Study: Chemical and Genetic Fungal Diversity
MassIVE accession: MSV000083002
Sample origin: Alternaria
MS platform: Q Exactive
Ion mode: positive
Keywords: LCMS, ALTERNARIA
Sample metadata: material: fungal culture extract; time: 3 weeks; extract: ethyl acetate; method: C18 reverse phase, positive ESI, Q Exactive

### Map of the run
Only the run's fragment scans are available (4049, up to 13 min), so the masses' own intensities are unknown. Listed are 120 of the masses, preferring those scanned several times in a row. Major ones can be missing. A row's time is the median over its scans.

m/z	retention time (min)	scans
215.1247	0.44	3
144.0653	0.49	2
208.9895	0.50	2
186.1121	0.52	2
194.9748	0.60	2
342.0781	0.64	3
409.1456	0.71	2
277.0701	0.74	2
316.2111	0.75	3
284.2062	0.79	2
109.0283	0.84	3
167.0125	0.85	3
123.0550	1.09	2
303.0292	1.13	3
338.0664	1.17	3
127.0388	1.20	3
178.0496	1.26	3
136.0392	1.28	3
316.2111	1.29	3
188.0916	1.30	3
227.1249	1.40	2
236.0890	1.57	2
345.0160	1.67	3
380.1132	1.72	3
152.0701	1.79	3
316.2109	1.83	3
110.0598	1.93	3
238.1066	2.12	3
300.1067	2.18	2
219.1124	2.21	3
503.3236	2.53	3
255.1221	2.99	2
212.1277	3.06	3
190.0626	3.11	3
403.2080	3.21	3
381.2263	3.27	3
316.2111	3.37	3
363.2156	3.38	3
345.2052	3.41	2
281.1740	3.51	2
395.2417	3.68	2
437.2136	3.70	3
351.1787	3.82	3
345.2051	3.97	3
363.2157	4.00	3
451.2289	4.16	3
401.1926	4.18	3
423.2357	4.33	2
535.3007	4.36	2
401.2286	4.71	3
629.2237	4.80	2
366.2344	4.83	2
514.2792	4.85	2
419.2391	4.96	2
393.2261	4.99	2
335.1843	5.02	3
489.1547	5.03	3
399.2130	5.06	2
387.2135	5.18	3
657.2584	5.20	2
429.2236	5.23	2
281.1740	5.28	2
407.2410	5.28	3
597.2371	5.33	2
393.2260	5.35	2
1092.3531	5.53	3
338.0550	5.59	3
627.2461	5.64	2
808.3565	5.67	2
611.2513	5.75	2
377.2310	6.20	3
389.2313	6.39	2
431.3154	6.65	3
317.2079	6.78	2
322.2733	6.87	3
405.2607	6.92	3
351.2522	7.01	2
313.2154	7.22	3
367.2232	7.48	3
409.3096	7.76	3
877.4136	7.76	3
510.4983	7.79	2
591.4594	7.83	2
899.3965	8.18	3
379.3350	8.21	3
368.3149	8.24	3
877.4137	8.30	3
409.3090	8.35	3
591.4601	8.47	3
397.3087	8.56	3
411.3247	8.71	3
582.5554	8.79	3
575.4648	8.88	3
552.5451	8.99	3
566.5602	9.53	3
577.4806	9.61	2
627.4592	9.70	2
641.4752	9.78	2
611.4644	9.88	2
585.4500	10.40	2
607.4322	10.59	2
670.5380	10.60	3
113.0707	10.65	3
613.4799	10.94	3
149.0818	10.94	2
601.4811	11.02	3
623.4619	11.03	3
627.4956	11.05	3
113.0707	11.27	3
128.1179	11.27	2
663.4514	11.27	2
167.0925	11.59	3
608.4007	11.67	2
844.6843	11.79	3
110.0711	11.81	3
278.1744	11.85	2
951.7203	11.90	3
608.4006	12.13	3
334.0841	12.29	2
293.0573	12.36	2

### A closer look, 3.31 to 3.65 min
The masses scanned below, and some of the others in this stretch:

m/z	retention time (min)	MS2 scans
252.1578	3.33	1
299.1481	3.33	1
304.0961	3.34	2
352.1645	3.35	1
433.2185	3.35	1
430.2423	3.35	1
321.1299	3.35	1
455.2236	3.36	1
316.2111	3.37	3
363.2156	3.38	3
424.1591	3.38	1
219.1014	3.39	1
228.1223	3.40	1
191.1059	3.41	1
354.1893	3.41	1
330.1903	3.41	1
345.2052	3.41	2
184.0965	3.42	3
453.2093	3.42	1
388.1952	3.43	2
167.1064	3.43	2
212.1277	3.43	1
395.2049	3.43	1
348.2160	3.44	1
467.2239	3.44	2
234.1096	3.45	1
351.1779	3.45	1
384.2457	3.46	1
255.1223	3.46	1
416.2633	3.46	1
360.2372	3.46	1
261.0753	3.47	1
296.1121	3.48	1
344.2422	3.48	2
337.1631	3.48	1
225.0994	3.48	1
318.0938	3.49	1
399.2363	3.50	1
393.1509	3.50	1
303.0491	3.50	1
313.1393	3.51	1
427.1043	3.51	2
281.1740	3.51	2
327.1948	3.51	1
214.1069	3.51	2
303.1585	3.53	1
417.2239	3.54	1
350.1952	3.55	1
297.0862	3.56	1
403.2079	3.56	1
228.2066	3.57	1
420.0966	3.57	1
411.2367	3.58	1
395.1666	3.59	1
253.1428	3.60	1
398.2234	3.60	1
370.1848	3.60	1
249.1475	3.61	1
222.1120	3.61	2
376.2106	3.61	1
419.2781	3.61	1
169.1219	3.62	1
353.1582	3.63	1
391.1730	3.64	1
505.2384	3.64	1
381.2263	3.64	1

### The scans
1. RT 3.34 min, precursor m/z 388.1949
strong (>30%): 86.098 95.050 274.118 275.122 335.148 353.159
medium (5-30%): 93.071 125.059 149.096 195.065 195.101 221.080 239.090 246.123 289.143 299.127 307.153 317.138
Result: Likely formula C18H26O8 ([M+NH4]+, ion C18H30NO8+). Estimated probability 0.90.
Annotated peaks: 125.059: C7H9O2+ | 149.096: C10H13O+ | 195.065: C10H11O4+ | 195.101: C11H15O3+ | 239.090: C12H15O5+ | 289.143: C17H21O4+ | 299.127: C18H19O4+ | 307.153: C17H23O5+ | 317.138: C18H21O5+ | 335.148: C18H23O6+ loss of 2 H2O + NH3 | 353.159: C18H25O7+ loss of H2O + NH3

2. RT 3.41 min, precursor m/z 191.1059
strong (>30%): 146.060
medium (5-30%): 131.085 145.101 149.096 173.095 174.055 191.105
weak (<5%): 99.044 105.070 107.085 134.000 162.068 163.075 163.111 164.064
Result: The ion is C12H15O2+.

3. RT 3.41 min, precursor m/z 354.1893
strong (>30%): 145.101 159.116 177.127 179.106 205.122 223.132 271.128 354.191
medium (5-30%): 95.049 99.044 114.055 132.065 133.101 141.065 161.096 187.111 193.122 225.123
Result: The ion is C18H28NO6+. Estimated probability 0.94.
Annotated peaks: 95.049: C6H7O+ | 99.044: C5H7O2+ | 114.055: C5H8NO2+ | 132.065: C5H10NO3+ | 133.101: C10H13+ | 145.101: C11H13+ | 159.116: C12H15+ | 161.096: C11H13O+ | 177.127: C12H17O+ | 179.106: C11H15O2+ | 187.111: C13H15O+ | 193.122: C12H17O2+ | 205.122: C13H17O2+ | 223.132: C13H19O3+ | 354.191: C18H28NO6+ precursor

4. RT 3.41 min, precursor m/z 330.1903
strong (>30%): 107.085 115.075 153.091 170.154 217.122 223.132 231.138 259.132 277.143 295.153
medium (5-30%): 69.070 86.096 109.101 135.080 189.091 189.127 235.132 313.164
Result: The ion is C16H28NO6+. Estimated probability 1.00.
Annotated peaks: 69.070: C5H9+ | 107.085: C8H11+ | 109.101: C8H13+ | 115.075: C6H11O2+ | 135.080: C9H11O+ | 153.091: C9H13O2+ | 170.154: C10H20NO+ | 189.127: C13H17O+ | 217.122: C14H17O2+ | 223.132: C13H19O3+ | 231.138: C15H19O2+ | 235.132: C14H19O3+ | 259.132: C16H19O3+ | 277.143: C16H21O4+ loss of 2 H2O + NH3 | 295.153: C16H23O5+ loss of H2O + NH3 | 313.164: C16H25O6+ loss of NH3

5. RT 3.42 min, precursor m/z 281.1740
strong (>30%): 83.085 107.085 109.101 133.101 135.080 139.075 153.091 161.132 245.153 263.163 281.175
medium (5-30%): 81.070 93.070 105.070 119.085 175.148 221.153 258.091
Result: Level 4: C16H25O4+.
Annotated peaks: 81.070: C6H9+ | 83.085: C6H11+ | 93.070: C7H9+ | 105.070: C8H9+ | 107.085: C8H11+ | 109.101: C8H13+ | 119.085: C9H11+ | 133.101: C10H13+ | 135.080: C9H11O+ | 139.075: C8H11O2+ | 153.091: C9H13O2+ | 161.132: C12H17+ | 175.148: C13H19+ | 221.153: C14H21O2+ loss of C2H4O2 | 245.153: C16H21O2+ loss of 2 H2O | 263.163: C16H23O3+ loss of H2O | 281.175: C16H25O4+ precursor

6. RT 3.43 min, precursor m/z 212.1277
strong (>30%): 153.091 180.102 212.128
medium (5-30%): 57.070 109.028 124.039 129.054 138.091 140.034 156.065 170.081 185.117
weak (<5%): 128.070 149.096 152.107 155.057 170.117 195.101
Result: Likely formula C11H17NO3 ([M+H]+, ion C11H18NO3+). Estimated probability 0.92.
Annotated peaks: 57.070: C4H9+ | 109.028: C6H5O2+ | 124.039: C6H6NO2+ loss of C5H12O | 128.070: C6H10NO2+ loss of C5H8O | 129.054: C6H9O3+ loss of C5H9N | 138.091: C8H12NO+ loss of C3H6O2 | 140.034: C6H6NO3+ loss of C5H12 | 149.096: C10H13O+ loss of CH5NO2 | 152.107: C9H14NO+ loss of C2H4O2 | 153.091: C9H13O2+ loss of C2H5NO | 155.057: C7H9NO3+• | 156.065: C7H10NO3+ loss of C4H8 | 170.081: C8H12NO3+ loss of C3H6 | 170.117: C9H16NO2+ loss of C2H2O | 180.102: C10H14NO2+ loss of CH4O | 185.117: C10H17O3+ loss of HCN | 195.101: C11H15O3+ loss of NH3 | 212.128: C11H18NO3+ precursor

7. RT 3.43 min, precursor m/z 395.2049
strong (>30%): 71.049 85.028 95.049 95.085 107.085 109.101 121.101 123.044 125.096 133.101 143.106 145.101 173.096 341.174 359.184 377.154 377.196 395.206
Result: Likely formula C21H30O7 ([M+H]+, ion C21H31O7+). Estimated probability 0.84.
Annotated peaks: 71.049: C4H7O+ | 85.028: C4H5O2+ | 95.049: C6H7O+ | 95.085: C7H11+ | 107.085: C8H11+ | 109.101: C8H13+ | 123.044: C7H7O2+ | 125.096: C8H13O+ | 133.101: C10H13+ | 143.106: C8H15O2+ | 145.101: C11H13+ | 173.096: C12H13O+ | 341.174: C21H25O4+ loss of 3 H2O | 359.184: C21H27O5+ loss of 2 H2O | 377.196: C21H29O6+ loss of H2O | 395.206: C21H31O7+ precursor

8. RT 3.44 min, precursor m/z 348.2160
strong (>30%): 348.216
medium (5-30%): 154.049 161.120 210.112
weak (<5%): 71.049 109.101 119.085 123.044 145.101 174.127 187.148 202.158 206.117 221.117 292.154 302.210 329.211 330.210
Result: The ion is C20H30NO4+. Estimated probability 1.00.
Annotated peaks: 71.049: C4H7O+ | 109.101: C8H13+ | 119.085: C9H11+ | 123.044: C7H7O2+ | 145.101: C11H13+ | 154.049: C7H8NO3+ | 161.120: C11H15N+• | 174.127: C12H16N+ | 187.148: C14H19+ | 202.158: C14H20N+ | 206.117: C12H16NO2+ | 210.112: C11H16NO3+ | 221.117: C13H17O3+ | 292.154: C16H22NO4+ loss of C4H8 | 302.210: C19H28NO2+ loss of CH2O2 | 348.216: C20H30NO4+ precursor

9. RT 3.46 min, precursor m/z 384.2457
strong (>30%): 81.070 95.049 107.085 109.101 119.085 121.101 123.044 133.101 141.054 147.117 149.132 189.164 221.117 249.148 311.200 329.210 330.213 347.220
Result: Fragments with one fitting formula: 149.132 C11H17+, 147.117 C11H15+, 141.054 C7H9O3+, 133.101 C10H13+, 123.044 C7H7O2+, 119.085 C9H11+, 109.101 C8H13+, 107.085 C8H11+, 95.049 C6H7O+, 81.070 C6H9+. No formula scored well. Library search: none.

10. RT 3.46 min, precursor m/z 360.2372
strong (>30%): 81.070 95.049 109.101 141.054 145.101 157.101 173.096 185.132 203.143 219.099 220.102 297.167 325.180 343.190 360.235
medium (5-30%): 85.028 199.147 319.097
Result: Best ion formula, uncertain: C18H34NO6+. This ion alone may not settle the call. Estimated probability 0.84.
Annotated peaks: 81.070: C6H9+ | 85.028: C4H5O2+ | 95.049: C6H7O+ | 109.101: C8H13+ | 141.054: C7H9O3+ | 145.101: C11H13+ | 157.101: C12H13+ | 173.096: C12H13O+ | 185.132: C14H17+ | 199.147: C15H19+ | 360.235: C18H34NO6+ precursor

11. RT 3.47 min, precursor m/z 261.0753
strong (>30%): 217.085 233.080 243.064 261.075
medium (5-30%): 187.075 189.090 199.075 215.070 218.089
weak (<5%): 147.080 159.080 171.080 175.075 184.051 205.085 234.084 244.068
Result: Likely formula C14H12O5 ([M+H]+, ion C14H13O5+). Estimated probability 0.90.
Chance of each structure: 1-deoxyrubralactone, COc1cc(O)c2c(=O)oc3c(c2c1)C(C)CC3=O as [M+H]+: 19% | Alternarienonic acid, COc1cc(O)c(C(=O)O)c(C2=C(C)CC(O)C2=O)c1 as [M+H-H2O]+: 7% | something else: 74%
Annotated peaks: 187.075: C12H11O2+ loss of C2H2O3 | 189.090: C12H13O2+ loss of C2O3 | 199.075: C13H11O2+ loss of CH2O3 | 215.070: C13H11O3+ loss of CH2O2 | 217.085: C13H13O3+ loss of CO2 | 233.080: C13H13O4+ loss of CO | 243.064: C14H11O4+ loss of H2O | 261.075: C14H13O5+ precursor

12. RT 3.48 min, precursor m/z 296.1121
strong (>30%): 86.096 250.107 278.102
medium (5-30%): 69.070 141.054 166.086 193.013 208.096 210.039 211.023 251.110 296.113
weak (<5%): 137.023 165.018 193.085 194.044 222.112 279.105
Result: The ion is C14H18NO6+. Estimated probability 1.00.
Annotated peaks: 69.070: C5H9+ | 86.096: C5H12N+ | 137.023: C7H5O3+ | 141.054: C7H9O3+ | 165.018: C8H5O4+ | 166.086: C9H12NO2+ | 193.013: C9H5O5+ | 208.096: C11H14NO3+ loss of C3H4O3 | 210.039: C9H8NO5+ loss of C5H10O | 211.023: C9H7O6+ loss of C5H11N | 250.107: C13H16NO4+ loss of CH2O2 | 278.102: C14H16NO5+ loss of H2O | 296.113: C14H18NO6+ precursor

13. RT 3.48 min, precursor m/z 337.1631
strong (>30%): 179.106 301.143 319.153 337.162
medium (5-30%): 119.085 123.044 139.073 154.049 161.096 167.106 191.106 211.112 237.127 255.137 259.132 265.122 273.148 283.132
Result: Best ion formula, uncertain: C18H25O6+. Estimated probability 0.56.
Annotated peaks: 119.085: C9H11+ | 123.044: C7H7O2+ | 161.096: C11H13O+ | 167.106: C10H15O2+ | 179.106: C11H15O2+ | 191.106: C12H15O2+ | 211.112: C15H15O+ | 237.127: C17H17O+ | 255.137: C17H19O2+ | 259.132: C16H19O3+ loss of C2H6O3 | 265.122: C18H17O2+ | 273.148: C17H21O3+ loss of CH2O2 + H2O | 283.132: C18H19O3+ loss of 3 H2O | 301.143: C18H21O4+ loss of 2 H2O | 319.153: C18H23O5+ loss of H2O | 337.162: C18H25O6+ precursor

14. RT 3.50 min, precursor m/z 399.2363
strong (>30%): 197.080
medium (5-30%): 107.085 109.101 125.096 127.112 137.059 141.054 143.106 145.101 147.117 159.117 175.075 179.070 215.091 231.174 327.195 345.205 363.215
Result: Likely formula C21H34O7 ([M+H]+, ion C21H35O7+). Estimated probability 0.96.
Annotated peaks: 107.085: C8H11+ | 109.101: C8H13+ | 125.096: C8H13O+ | 127.112: C8H15O+ | 137.059: C8H9O2+ | 141.054: C7H9O3+ | 143.106: C8H15O2+ | 145.101: C11H13+ | 147.117: C11H15+ | 159.117: C12H15+ | 175.075: C11H11O2+ | 179.070: C10H11O3+ | 197.080: C10H13O4+ | 215.091: C10H15O5+ | 231.174: C16H23O+ | 327.195: C21H27O3+ | 345.205: C21H29O4+ loss of 3 H2O | 363.215: C21H31O5+ loss of 2 H2O

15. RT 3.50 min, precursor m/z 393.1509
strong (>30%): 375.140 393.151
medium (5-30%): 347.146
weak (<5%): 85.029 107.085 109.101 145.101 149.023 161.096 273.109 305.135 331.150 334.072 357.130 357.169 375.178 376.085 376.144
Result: Comes out with scan 1, and together they fit one molecule, C18H26O8, as [M+NH4]+ there and [M+Na]+ here. The ion is then C18H26NaO8+.
Annotated peaks: 109.101: C8H13+ | 149.023: C8H5O3+ | 273.109: C14H18NaO4+ | 331.150: C17H24NaO5+ loss of CH2O3 | 347.146: C17H24NaO6+ loss of CH2O2 | 375.140: C18H24NaO7+ loss of H2O | 393.151: C18H26NaO8+ precursor

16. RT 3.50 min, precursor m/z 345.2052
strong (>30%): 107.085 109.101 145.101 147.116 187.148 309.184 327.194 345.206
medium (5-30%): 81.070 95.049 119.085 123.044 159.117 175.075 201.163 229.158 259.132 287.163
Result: The ion is C21H29O4+. Estimated probability 1.00.
Annotated peaks: 81.070: C6H9+ | 95.049: C6H7O+ | 107.085: C8H11+ | 109.101: C8H13+ | 119.085: C9H11+ | 123.044: C7H7O2+ | 145.101: C11H13+ | 147.116: C11H15+ | 159.117: C12H15+ | 175.075: C11H11O2+ | 187.148: C14H19+ | 201.163: C15H21+ | 229.158: C16H21O+ | 259.132: C16H19O3+ loss of C5H10O | 287.163: C18H23O3+ loss of C3H6O | 309.184: C21H25O2+ loss of 2 H2O | 327.194: C21H27O3+ loss of H2O | 345.206: C21H29O4+ precursor

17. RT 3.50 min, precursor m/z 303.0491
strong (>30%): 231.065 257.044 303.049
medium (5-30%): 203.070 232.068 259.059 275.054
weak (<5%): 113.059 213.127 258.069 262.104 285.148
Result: The ion is C15H11O7+. Estimated probability 1.00.
Annotated peaks: 203.070: C12H11O3+ loss of C3O4 | 231.065: C13H11O4+ loss of C2O3 | 257.044: C14H9O5+ loss of CH2O2 | 259.059: C14H11O5+ loss of CO2 | 275.054: C14H11O6+ loss of CO | 303.049: C15H11O7+ precursor

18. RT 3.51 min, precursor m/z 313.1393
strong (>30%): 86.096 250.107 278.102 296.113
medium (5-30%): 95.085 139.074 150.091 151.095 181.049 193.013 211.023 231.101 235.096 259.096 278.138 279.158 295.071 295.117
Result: Likely formula C14H17NO6 ([M+NH4]+, ion C14H21N2O6+). Estimated probability 0.89.
Annotated peaks: 86.096: C5H12N+ | 95.085: C7H11+ | 139.074: C8H11O2+ | 150.091: C9H12NO+ | 181.049: C9H9O4+ | 211.023: C9H7O6+ | 235.096: C13H15O4+ loss of CH6N2O2 | 250.107: C13H16NO4+ loss of CH5NO2 | 278.102: C14H16NO5+ loss of H2O + NH3 | 296.113: C14H18NO6+ loss of NH3

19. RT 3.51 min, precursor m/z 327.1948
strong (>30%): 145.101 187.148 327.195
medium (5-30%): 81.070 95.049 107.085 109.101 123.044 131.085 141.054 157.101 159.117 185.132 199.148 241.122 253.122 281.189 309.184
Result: The ion is C21H27O3+. Estimated probability 1.00.
Annotated peaks: 81.070: C6H9+ | 95.049: C6H7O+ | 107.085: C8H11+ | 109.101: C8H13+ | 123.044: C7H7O2+ | 131.085: C10H11+ | 141.054: C7H9O3+ | 145.101: C11H13+ | 157.101: C12H13+ | 159.117: C12H15+ | 185.132: C14H17+ | 187.148: C14H19+ | 199.148: C15H19+ | 241.122: C16H17O2+ loss of C5H10O | 253.122: C17H17O2+ loss of C4H10O | 281.189: C20H25O+ loss of CH2O2 | 309.184: C21H25O2+ loss of H2O | 327.195: C21H27O3+ precursor

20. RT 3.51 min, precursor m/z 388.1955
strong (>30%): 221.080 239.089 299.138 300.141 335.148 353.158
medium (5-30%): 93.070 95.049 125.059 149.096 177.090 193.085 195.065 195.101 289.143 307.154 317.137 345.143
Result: Likely formula C18H26O8 ([M+NH4]+, ion C18H30NO8+). Estimated probability 0.91.
Annotated peaks: 93.070: C7H9+ | 95.049: C6H7O+ | 125.059: C7H9O2+ | 149.096: C10H13O+ | 177.090: C11H13O2+ | 193.085: C11H13O3+ | 195.065: C10H11O4+ | 195.101: C11H15O3+ | 289.143: C17H21O4+ | 307.154: C17H23O5+ | 317.137: C18H21O5+ | 335.148: C18H23O6+ loss of 2 H2O + NH3 | 353.158: C18H25O7+ loss of H2O + NH3

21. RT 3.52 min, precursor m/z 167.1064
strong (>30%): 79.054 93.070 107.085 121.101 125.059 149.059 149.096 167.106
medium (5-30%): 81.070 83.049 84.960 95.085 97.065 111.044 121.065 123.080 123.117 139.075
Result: The ion is C10H15O2+. Estimated probability 1.00.
Annotated peaks: 79.054: C6H7+ loss of C4H8O2 | 81.070: C6H9+ loss of C4H6O2 | 83.049: C5H7O+ loss of C5H8O | 93.070: C7H9+ loss of C3H6O2 | 95.085: C7H11+ loss of C3H4O2 | 97.065: C6H9O+ loss of C4H6O | 107.085: C8H11+ loss of C2H4O2 | 111.044: C6H7O2+ loss of C4H8 | 121.065: C8H9O+ loss of C2H6O | 123.080: C8H11O+ loss of C2H4O | 123.117: C9H15+ loss of CO2 | 125.059: C7H9O2+ loss of C3H6 | 139.075: C8H11O2+ loss of C2H4 | 149.096: C10H13O+ loss of H2O | 167.106: C10H15O2+ precursor

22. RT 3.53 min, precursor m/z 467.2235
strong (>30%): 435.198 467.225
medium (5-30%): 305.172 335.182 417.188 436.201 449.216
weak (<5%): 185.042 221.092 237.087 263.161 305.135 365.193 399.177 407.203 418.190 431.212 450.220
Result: Likely formula C22H36O9 ([M+Na]+, ion C22H36NaO9+). Estimated probability 0.98.
Annotated peaks: 305.135: C15H22NaO5+ | 305.172: C16H26NaO4+ | 335.182: C17H28NaO5+ | 435.198: C21H32NaO8+ loss of CH4O | 467.225: C22H36NaO9+ precursor

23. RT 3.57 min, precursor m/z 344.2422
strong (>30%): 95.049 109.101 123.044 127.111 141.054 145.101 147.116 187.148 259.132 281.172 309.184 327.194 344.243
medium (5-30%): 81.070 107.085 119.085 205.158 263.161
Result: The ion is C18H34NO5+. This ion alone may not settle the call. Estimated probability 0.92.
Annotated peaks: 81.070: C6H9+ | 95.049: C6H7O+ | 107.085: C8H11+ | 109.101: C8H13+ | 119.085: C9H11+ | 123.044: C7H7O2+ | 127.111: C8H15O+ | 141.054: C7H9O3+ | 145.101: C11H13+ | 147.116: C11H15+ | 187.148: C14H19+ | 344.243: C18H34NO5+ precursor

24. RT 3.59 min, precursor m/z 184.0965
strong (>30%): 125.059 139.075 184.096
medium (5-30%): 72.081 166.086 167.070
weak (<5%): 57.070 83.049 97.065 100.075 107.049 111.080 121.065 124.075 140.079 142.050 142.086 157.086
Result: The ion is C9H14NO3+. Estimated probability 1.00.
Annotated peaks: 57.070: C4H9+ | 72.081: C4H10N+ | 83.049: C5H7O+ | 97.065: C6H9O+ loss of C3H5NO2 | 100.075: C5H10NO+ loss of C4H4O2 | 107.049: C7H7O+ loss of C2H7NO2 | 111.080: C7H11O+ loss of C2H3NO2 | 121.065: C8H9O+ loss of CH5NO2 | 124.075: C7H10NO+ loss of C2H4O2 | 125.059: C7H9O2+ loss of C2H5NO | 139.075: C8H11O2+ loss of CH3NO | 142.050: C6H8NO3+ loss of C3H6 | 142.086: C7H12NO2+ loss of C2H2O | 157.086: C8H13O3+ loss of HCN | 166.086: C9H12NO2+ loss of H2O | 167.070: C9H11O3+ loss of NH3 | 184.096: C9H14NO3+ precursor

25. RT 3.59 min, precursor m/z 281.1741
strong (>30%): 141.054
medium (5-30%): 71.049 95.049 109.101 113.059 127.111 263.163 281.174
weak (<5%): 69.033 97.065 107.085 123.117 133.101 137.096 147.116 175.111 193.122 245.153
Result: The ion is C16H25O4+. Estimated probability 1.00.
Annotated peaks: 69.033: C4H5O+ | 71.049: C4H7O+ | 95.049: C6H7O+ | 109.101: C8H13+ | 113.059: C6H9O2+ | 127.111: C8H15O+ | 141.054: C7H9O3+ | 147.116: C11H15+ | 193.122: C12H17O2+ loss of C4H8O2 | 263.163: C16H23O3+ loss of H2O | 281.174: C16H25O4+ precursor

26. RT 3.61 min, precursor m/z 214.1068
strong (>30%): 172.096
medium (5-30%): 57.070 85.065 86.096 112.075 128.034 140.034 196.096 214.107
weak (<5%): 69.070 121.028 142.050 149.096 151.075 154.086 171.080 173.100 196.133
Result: Likely formula C10H15NO4 ([M+H]+, ion C10H16NO4+). Estimated probability 0.93.
Annotated peaks: 57.070: C4H9+ | 69.070: C5H9+ | 85.065: C5H9O+ | 86.096: C5H12N+ | 112.075: C6H10NO+ | 121.028: C7H5O2+ | 128.034: C5H6NO3+ loss of C5H10O | 140.034: C6H6NO3+ loss of C4H10O | 172.096: C8H14NO3+ loss of C2H2O | 196.096: C10H14NO3+ loss of H2O | 214.107: C10H16NO4+ precursor

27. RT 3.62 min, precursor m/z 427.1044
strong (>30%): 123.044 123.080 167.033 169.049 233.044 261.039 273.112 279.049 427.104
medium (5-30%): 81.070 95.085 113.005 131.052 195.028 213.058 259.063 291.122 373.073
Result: Likely formula C19H22O9S ([M+H]+, ion C19H23O9S+). Estimated probability 0.97.
Chance of each structure for C19H22O9S [M+H]+: Cyclosulfoxicurvularin, CC1CCCC2C(C(=O)c3c(O)cc(O)cc3CC(=O)O1)C(O)(C(=O)O)C[S+]2[O-]: 20% | something else: 80%
Annotated peaks: 81.070: C6H9+ | 95.085: C7H11+ | 113.005: C5H5OS+ | 123.044: C7H7O2+ | 123.080: C8H11O+ | 131.052: C6H11OS+ | 167.033: C8H7O4+ | 169.049: C8H9O4+ | 195.028: C9H7O5+ | 213.058: C10H13O3S+ | 233.044: C12H9O5+ | 259.063: C11H15O5S+ | 261.039: C13H9O6+ | 273.112: C16H17O4+ | 279.049: C13H11O7+ | 291.122: C16H19O5+ | 373.073: C19H17O6S+ loss of 3 H2O | 427.104: C19H23O9S+ precursor

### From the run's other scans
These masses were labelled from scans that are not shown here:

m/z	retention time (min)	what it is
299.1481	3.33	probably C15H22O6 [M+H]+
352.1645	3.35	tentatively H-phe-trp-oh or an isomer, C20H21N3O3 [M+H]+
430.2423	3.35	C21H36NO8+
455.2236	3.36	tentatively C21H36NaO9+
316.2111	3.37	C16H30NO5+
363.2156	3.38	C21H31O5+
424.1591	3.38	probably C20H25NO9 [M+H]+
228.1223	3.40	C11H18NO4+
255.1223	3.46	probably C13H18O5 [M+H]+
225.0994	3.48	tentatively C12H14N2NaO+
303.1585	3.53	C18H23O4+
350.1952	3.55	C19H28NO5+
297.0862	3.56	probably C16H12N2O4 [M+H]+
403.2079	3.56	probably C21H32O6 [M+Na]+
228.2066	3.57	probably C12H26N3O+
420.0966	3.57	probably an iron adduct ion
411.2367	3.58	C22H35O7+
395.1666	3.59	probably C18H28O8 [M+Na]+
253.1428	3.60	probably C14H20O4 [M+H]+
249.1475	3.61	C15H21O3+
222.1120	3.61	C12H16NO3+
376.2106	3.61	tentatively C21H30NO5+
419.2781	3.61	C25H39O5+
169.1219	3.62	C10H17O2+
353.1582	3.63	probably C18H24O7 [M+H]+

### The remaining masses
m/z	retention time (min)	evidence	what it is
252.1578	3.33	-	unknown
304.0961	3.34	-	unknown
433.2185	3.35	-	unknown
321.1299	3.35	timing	probably [M+Na]+ of the molecule that gives 299.1481 (C15H22O6)
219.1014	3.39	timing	probably [M+H-2H2O]+ of the molecule that gives 255.1223 (C13H18O5)
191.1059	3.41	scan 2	probably C12H15O2+
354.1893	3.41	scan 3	C18H28NO6+
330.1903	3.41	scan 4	C16H28NO6+
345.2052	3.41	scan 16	C21H29O4+
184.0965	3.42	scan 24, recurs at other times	C9H14NO3+ (perhaps background, or a peak's tail)
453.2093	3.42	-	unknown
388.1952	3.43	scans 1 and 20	probably C18H26O8 [M+NH4]+
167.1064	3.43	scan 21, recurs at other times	C10H15O2+ (perhaps background, or a peak's tail)
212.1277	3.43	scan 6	probably C11H17NO3 [M+H]+
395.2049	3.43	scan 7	probably C21H30O7 [M+H]+
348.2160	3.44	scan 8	C20H30NO4+
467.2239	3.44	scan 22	probably C22H36O9 [M+Na]+
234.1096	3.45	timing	probably [M+Na]+ of the molecule that gives 212.1277 (C11H17NO3)
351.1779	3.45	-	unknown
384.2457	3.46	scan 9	unknown
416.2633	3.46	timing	probably [M+NH4]+ of the molecule that gives 399.2363 (C21H34O7)
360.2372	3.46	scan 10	tentatively C18H34NO6+
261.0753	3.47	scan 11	probably C14H12O5 [M+H]+
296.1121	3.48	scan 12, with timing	probably [M+H]+ of the molecule that gives 313.1393 (C14H17NO6)
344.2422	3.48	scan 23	probably C18H34NO5+
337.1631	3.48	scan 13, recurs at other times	tentatively C18H25O6+ (perhaps background, or a peak's tail)
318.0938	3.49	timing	probably [M+Na]+ of the molecule that gives 313.1393 (C14H17NO6)
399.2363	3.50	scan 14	probably C21H34O7 [M+H]+
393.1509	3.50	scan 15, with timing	probably [M+Na]+ of the molecule that gives 388.1952 (C18H26O8)
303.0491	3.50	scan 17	C15H11O7+
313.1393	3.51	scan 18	probably C14H17NO6 [M+NH4]+
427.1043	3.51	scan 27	probably C19H22O9S [M+H]+
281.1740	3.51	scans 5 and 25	C16H25O4+
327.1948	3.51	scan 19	C21H27O3+
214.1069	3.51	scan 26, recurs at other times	probably C10H15NO4 [M+H]+ (perhaps background, or a peak's tail)
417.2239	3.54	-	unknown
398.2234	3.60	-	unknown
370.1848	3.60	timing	probably [M+NH4]+ of the molecule that gives 353.1582 (C18H24O7)
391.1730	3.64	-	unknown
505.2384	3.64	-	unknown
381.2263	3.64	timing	probably [M+H]+ of the molecule that gives 403.2079 (C21H32O6)

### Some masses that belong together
- At 3.33 min, 2 masses probably come from one molecule, C15H22O6: 299.1481 [M+H]+ and 321.1299 [M+Na]+.
- At 3.43 min, 2 masses probably come from one molecule, C18H26O8: 388.1952 [M+NH4]+ and 393.1509 [M+Na]+.
- At 3.43 min, 2 masses probably come from one molecule, C11H17NO3: 212.1277 [M+H]+ and 234.1096 [M+Na]+.
- At 3.46 min, 2 masses probably come from one molecule, C13H18O5: 255.1223 [M+H]+ and 219.1014 [M+H-2H2O]+.
- At 3.50 min, 2 masses probably come from one molecule, C21H34O7: 399.2363 [M+H]+ and 416.2633 [M+NH4]+.
- At 3.51 min, 3 masses probably come from one molecule, C14H17NO6: 313.1393 [M+NH4]+, 296.1121 [M+H]+ and 318.0938 [M+Na]+.
- At 3.56 min, 2 masses probably come from one molecule, C21H32O6: 403.2079 [M+Na]+ and 381.2263 [M+H]+.
- At 3.63 min, 2 masses probably come from one molecule, C18H24O7: 353.1582 [M+H]+ and 370.1848 [M+NH4]+.